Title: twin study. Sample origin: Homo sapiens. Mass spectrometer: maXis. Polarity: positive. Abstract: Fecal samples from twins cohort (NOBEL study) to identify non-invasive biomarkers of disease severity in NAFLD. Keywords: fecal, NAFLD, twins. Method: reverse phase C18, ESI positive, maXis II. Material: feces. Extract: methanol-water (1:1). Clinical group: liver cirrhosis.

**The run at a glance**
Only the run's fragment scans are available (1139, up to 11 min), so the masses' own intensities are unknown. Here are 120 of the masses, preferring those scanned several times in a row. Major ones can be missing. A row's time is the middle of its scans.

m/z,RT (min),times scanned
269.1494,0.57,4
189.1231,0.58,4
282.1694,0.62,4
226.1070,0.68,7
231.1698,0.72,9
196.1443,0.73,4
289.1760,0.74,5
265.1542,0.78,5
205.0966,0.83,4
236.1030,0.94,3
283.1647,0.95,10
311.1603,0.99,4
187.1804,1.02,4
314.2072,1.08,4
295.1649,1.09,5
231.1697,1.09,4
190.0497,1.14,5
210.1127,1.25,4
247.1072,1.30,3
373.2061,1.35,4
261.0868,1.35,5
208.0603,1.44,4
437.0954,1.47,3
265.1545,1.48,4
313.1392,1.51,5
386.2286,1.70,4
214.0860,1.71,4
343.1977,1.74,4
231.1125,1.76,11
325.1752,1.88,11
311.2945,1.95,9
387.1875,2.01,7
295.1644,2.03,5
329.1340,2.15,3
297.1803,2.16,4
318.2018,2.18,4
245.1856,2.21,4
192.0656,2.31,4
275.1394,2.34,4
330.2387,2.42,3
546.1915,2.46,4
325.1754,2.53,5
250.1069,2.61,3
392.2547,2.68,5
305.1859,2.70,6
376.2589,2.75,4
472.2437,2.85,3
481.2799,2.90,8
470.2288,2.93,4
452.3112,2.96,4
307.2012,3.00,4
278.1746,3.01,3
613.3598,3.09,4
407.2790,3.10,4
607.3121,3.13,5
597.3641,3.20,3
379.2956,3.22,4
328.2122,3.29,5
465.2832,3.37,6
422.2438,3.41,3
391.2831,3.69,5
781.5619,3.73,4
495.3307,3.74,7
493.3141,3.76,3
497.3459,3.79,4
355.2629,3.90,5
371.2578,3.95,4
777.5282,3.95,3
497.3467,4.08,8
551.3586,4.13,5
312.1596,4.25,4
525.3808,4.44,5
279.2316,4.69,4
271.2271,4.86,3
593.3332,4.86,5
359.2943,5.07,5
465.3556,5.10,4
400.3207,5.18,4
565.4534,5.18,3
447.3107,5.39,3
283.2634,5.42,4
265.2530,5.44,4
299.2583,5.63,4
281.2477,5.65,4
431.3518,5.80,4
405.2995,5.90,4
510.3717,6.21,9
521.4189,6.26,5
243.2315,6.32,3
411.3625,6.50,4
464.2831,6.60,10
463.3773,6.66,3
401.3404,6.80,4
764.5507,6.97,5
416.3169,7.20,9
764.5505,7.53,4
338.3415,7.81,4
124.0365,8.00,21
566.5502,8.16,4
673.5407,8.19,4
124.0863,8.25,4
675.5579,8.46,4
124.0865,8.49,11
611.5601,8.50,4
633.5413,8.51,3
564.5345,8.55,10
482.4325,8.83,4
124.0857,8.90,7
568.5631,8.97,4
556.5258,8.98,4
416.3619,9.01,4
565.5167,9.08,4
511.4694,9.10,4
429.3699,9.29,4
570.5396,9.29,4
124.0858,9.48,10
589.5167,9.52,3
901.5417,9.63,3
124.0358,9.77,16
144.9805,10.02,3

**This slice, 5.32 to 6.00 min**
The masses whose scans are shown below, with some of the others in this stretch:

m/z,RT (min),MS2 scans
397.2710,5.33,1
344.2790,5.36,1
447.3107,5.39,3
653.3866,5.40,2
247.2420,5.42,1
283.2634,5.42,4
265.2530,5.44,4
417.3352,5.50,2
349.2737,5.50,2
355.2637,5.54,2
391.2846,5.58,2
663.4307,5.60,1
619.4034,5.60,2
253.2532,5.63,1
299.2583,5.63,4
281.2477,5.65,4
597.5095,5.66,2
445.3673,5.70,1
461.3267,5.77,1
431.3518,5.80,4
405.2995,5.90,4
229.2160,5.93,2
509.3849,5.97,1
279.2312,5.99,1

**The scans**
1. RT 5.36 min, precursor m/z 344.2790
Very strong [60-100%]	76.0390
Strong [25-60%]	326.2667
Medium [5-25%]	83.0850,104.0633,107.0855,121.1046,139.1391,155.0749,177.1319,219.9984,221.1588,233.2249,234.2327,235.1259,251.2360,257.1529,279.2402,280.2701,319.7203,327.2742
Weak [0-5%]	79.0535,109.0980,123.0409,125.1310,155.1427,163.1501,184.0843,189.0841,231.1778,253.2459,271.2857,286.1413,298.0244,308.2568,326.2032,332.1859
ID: Composition C19H38NO4+; not identified further.
Peak formulas, by exact mass:
76.0390: C2H6NO2+
79.0535: C6H7+
83.0850: C6H11+
107.0855: C8H11+
155.1427: C10H19O+
233.2249: C17H29+
251.2360: C17H31O+ loss of C2H7NO3
308.2568: C19H34NO2+ loss of 2 H2O

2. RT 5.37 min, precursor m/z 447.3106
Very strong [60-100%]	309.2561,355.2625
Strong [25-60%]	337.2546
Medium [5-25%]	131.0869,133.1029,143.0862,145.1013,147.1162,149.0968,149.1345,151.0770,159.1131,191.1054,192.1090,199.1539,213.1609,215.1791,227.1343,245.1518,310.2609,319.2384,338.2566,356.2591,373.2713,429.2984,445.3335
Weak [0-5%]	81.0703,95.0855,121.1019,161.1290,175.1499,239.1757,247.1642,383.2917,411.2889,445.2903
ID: Tentative composition C27H43O5+. A better scan would help confirm this.
Possible structures for C27H42O5 [M+H]+ (probability):
0.10 COC(=O)CCC(C)C1CCC2C3CCC4CC(OC(C)=O)CCC4(C)C3CC(=O)C12C
0.90 not listed
Peak formulas, by exact mass:
95.0855: C7H11+
143.0862: C11H11+
145.1013: C11H13+
147.1162: C11H15+
191.1054: C12H15O2+
215.1791: C16H23+
309.2561: C23H33+
355.2625: C24H35O2+ loss of C3H8O3
373.2713: C24H37O3+ loss of C3H6O2
411.2889: C27H39O3+ loss of 2 H2O
429.2984: C27H41O4+ loss of H2O

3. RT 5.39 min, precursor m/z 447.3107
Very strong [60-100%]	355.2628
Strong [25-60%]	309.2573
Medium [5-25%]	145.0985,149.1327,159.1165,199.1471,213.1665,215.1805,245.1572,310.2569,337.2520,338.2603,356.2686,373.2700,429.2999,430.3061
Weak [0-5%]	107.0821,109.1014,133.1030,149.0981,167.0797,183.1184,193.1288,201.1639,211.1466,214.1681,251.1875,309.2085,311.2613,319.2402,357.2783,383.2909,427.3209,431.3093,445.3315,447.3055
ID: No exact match. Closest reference: 12-Ketolithocholic acid, CC(CCC(=O)O)C1CCC2C3CCC4CC(O)CCC4(C)C3CC(=O)C12C ([M+H]+ 391.2843), shifted by +56.0262 (+C3H4O). 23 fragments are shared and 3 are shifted. So [M+H]+ of C27H42O5. The link is tentative.
Peak formulas, by exact mass:
109.1014: C8H13+
149.1327: C11H17+
159.1165: C12H15+
199.1471: C15H19+
201.1639: C15H21+
309.2573: C23H33+
319.2402: C24H31+
337.2520: C24H33O+
355.2628: C24H35O2+ loss of C3H8O3
429.2999: C27H41O4+ loss of H2O
447.3055: C27H43O5+ precursor

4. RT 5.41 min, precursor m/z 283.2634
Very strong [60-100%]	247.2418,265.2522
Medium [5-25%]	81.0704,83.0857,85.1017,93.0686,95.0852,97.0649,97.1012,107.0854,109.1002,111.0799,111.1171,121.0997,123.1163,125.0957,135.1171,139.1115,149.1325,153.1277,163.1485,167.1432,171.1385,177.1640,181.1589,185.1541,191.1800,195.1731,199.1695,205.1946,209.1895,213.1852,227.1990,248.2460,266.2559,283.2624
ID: Composition C18H35O2+; not identified further.
Peak formulas, by exact mass:
81.0704: C6H9+
83.0857: C6H11+
85.1017: C6H13+
95.0852: C7H11+
97.0649: C6H9O+
97.1012: C7H13+
107.0854: C8H11+
109.1002: C8H13+
111.0799: C7H11O+
111.1171: C8H15+
123.1163: C9H15+
125.0957: C8H13O+
135.1171: C10H15+
139.1115: C9H15O+
149.1325: C11H17+
153.1277: C10H17O+
167.1432: C11H19O+
171.1385: C10H19O2+
181.1589: C12H21O+
185.1541: C11H21O2+ loss of C7H14
195.1731: C13H23O+ loss of C5H12O
199.1695: C12H23O2+ loss of C6H12
205.1946: C15H25+
209.1895: C14H25O+ loss of C4H10O
213.1852: C13H25O2+ loss of C5H10
227.1990: C14H27O2+ loss of C4H8
247.2418: C18H31+ loss of 2 H2O
265.2522: C18H33O+ loss of H2O
283.2624: C18H35O2+ precursor

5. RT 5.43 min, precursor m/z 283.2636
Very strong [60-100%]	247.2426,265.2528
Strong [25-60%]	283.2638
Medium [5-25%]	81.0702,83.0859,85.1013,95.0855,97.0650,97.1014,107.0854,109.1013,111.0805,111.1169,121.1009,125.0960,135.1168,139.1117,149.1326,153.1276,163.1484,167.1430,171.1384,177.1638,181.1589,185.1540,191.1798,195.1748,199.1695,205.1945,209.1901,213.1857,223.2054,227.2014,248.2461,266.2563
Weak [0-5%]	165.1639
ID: Composition C18H35O2+; not identified further.
Peak formulas, by exact mass:
81.0702: C6H9+
83.0859: C6H11+
85.1013: C6H13+
95.0855: C7H11+
97.0650: C6H9O+
97.1014: C7H13+
107.0854: C8H11+
109.1013: C8H13+
111.0805: C7H11O+
111.1169: C8H15+
121.1009: C9H13+
125.0960: C8H13O+
135.1168: C10H15+
139.1117: C9H15O+
149.1326: C11H17+
153.1276: C10H17O+
165.1639: C12H21+
167.1430: C11H19O+
171.1384: C10H19O2+
181.1589: C12H21O+
185.1540: C11H21O2+ loss of C7H14
195.1748: C13H23O+ loss of C5H12O
199.1695: C12H23O2+ loss of C6H12
205.1945: C15H25+
209.1901: C14H25O+ loss of C4H10O
223.2054: C15H27O+ loss of C3H8O
265.2528: C18H33O+ loss of H2O
283.2638: C18H35O2+ precursor

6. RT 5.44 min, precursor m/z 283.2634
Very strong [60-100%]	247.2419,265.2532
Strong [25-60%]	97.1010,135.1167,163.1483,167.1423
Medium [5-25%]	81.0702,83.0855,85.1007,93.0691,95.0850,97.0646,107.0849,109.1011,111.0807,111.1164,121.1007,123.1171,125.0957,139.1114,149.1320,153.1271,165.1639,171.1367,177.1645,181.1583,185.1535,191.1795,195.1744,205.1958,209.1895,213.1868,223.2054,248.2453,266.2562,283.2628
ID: Composition C18H35O2+; not identified further.
Peak formulas, by exact mass:
81.0702: C6H9+
83.0855: C6H11+
85.1007: C6H13+
93.0691: C7H9+
95.0850: C7H11+
97.0646: C6H9O+
97.1010: C7H13+
107.0849: C8H11+
109.1011: C8H13+
111.0807: C7H11O+
111.1164: C8H15+
121.1007: C9H13+
123.1171: C9H15+
125.0957: C8H13O+
135.1167: C10H15+
139.1114: C9H15O+
149.1320: C11H17+
153.1271: C10H17O+
165.1639: C12H21+
167.1423: C11H19O+
171.1367: C10H19O2+
181.1583: C12H21O+
185.1535: C11H21O2+ loss of C7H14
195.1744: C13H23O+ loss of C5H12O
209.1895: C14H25O+ loss of C4H10O
223.2054: C15H27O+ loss of C3H8O
247.2419: C18H31+ loss of 2 H2O
283.2628: C18H35O2+ precursor

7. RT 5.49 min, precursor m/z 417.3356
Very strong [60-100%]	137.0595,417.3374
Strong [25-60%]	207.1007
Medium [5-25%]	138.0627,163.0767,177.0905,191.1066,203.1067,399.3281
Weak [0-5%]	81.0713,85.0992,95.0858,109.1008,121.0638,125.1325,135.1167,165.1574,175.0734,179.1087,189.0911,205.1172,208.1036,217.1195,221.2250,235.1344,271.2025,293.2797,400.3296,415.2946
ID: Composition C27H45O3+; not identified further.
Peak formulas, by exact mass:
137.0595: C8H9O2+
177.0905: C11H13O2+
189.0911: C12H13O2+
191.1066: C12H15O2+
203.1067: C13H15O2+
207.1007: C12H15O3+
417.3374: C27H45O3+ precursor

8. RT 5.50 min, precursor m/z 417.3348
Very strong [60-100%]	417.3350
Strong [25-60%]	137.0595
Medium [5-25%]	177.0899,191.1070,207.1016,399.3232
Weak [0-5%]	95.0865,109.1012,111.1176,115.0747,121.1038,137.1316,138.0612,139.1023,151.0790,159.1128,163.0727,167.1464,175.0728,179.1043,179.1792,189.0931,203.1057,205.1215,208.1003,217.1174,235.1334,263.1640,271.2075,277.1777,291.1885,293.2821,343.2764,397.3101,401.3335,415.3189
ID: Composition C27H45O3+; not identified further.
Peak formulas, by exact mass:
115.0747: C6H11O2+
137.0595: C8H9O2+
177.0899: C11H13O2+
191.1070: C12H15O2+
203.1057: C13H15O2+
207.1016: C12H15O3+
263.1640: C16H23O3+
293.2821: C20H37O+
399.3232: C27H43O2+ loss of H2O
417.3350: C27H45O3+ precursor

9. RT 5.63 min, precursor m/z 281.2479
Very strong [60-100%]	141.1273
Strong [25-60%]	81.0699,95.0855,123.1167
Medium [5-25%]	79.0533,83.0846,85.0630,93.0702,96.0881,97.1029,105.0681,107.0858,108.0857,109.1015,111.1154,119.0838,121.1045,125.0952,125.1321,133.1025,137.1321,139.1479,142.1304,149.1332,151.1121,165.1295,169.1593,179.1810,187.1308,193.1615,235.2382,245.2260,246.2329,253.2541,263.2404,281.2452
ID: Composition C18H33O2+; not identified further. Likely class: Fatty Acyls.
Peak formulas, by exact mass:
79.0533: C6H7+
81.0699: C6H9+
83.0846: C6H11+
93.0702: C7H9+
95.0855: C7H11+
107.0858: C8H11+
109.1015: C8H13+
123.1167: C9H15+
125.0952: C8H13O+
125.1321: C9H17+
137.1321: C10H17+
139.1479: C10H19+
141.1273: C9H17O+
151.1121: C10H15O+
245.2260: C18H29+ loss of 2 H2O
281.2452: C18H33O2+ precursor

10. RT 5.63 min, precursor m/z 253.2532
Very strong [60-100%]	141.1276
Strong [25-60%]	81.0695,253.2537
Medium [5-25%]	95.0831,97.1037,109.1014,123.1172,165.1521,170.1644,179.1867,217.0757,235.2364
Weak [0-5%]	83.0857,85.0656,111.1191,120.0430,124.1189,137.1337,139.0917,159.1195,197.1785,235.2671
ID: Fragments with one fitting formula: 141.1276 C9H17O+, 109.1014 C8H13+, 81.0695 C6H9+.

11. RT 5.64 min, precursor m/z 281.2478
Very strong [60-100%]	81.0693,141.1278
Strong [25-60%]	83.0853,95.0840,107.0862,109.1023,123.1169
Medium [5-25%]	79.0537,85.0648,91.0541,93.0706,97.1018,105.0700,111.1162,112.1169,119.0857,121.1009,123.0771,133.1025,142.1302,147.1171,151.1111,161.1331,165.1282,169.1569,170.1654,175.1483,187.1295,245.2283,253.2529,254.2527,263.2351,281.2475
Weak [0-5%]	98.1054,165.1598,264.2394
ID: Composition C18H33O2+; not identified further. Likely class: Fatty Acyls.
Peak formulas, by exact mass:
79.0537: C6H7+
81.0693: C6H9+
83.0853: C6H11+
85.0648: C5H9O+
91.0541: C7H7+
93.0706: C7H9+
97.1018: C7H13+
105.0700: C8H9+
107.0862: C8H11+
111.1162: C8H15+
119.0857: C9H11+
121.1009: C9H13+
123.1169: C9H15+
141.1278: C9H17O+
147.1171: C11H15+
151.1111: C10H15O+
253.2529: C17H33O+ loss of CO
281.2475: C18H33O2+ precursor

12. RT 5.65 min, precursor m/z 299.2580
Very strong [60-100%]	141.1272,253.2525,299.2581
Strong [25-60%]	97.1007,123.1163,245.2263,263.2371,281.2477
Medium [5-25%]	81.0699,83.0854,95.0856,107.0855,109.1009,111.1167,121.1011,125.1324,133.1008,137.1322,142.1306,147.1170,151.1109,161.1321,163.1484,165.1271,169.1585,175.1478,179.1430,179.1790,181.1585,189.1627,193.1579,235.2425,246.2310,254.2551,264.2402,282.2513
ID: Composition C18H35O3+; not identified further.
Peak formulas, by exact mass:
81.0699: C6H9+
83.0854: C6H11+
95.0856: C7H11+
97.1007: C7H13+
107.0855: C8H11+
109.1009: C8H13+
111.1167: C8H15+
121.1011: C9H13+
123.1163: C9H15+
125.1324: C9H17+
133.1008: C10H13+
137.1322: C10H17+
141.1272: C9H17O+
147.1170: C11H15+
151.1109: C10H15O+
161.1321: C12H17+
163.1484: C12H19+
169.1585: C11H21O+
179.1790: C13H23+
181.1585: C12H21O+
245.2263: C18H29+ loss of 3 H2O
253.2525: C17H33O+ loss of CH2O2
263.2371: C18H31O+ loss of 2 H2O
281.2477: C18H33O2+ loss of H2O
299.2581: C18H35O3+ precursor

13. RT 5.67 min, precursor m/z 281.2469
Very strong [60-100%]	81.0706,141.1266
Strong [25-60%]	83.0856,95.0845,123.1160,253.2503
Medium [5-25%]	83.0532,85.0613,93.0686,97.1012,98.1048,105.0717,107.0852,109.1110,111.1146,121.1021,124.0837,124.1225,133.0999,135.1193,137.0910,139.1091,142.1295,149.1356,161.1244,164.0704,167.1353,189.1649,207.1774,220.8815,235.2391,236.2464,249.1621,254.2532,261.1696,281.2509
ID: Composition C18H33O2+; not identified further.
Peak formulas, by exact mass:
81.0706: C6H9+
83.0856: C6H11+
95.0845: C7H11+
97.1012: C7H13+
107.0852: C8H11+
123.1160: C9H15+
133.0999: C10H13+
141.1266: C9H17O+

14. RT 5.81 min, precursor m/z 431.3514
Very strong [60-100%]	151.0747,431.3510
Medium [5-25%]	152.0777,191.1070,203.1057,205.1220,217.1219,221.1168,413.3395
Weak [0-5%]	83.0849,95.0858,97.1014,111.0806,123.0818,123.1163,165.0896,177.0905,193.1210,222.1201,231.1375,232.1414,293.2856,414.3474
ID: Composition C28H47O3+; not identified further. Likely class: Prenol lipids.
Peak formulas, by exact mass:
151.0747: C9H11O2+
177.0905: C11H13O2+
191.1070: C12H15O2+
203.1057: C13H15O2+
205.1220: C13H17O2+
217.1219: C14H17O2+
221.1168: C13H17O3+
231.1375: C15H19O2+
413.3395: C28H45O2+ loss of H2O
431.3510: C28H47O3+ precursor

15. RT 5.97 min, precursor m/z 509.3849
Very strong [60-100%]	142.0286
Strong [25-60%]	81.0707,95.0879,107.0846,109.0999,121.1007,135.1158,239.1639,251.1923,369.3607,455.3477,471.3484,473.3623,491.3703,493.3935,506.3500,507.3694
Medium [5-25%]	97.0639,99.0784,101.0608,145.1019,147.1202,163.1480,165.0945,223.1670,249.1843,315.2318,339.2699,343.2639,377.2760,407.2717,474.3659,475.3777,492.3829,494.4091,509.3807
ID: Mass differences fit 2 H2O to 473.3623. Fragments with one fitting formula: 163.1480 C12H19+, 121.1007 C9H13+.

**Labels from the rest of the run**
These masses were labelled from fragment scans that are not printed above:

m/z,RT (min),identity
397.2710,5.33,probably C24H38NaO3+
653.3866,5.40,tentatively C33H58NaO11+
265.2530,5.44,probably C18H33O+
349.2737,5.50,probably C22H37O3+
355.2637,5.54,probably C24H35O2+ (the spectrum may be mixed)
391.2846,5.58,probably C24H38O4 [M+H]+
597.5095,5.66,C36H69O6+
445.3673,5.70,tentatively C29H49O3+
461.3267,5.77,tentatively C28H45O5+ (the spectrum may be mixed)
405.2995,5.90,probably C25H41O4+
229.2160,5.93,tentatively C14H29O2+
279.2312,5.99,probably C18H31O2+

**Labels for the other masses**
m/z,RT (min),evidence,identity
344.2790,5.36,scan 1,C19H38NO4+
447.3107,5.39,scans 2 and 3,probably C27H42O5 [M+H]+
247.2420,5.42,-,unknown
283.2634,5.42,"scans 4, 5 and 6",C18H35O2+
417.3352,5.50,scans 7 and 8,C27H45O3+
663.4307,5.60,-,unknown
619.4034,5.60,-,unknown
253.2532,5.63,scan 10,unknown
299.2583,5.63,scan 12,C18H35O3+
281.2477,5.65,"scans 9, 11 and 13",C18H33O2+
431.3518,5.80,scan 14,C28H47O3+
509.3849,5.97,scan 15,unknown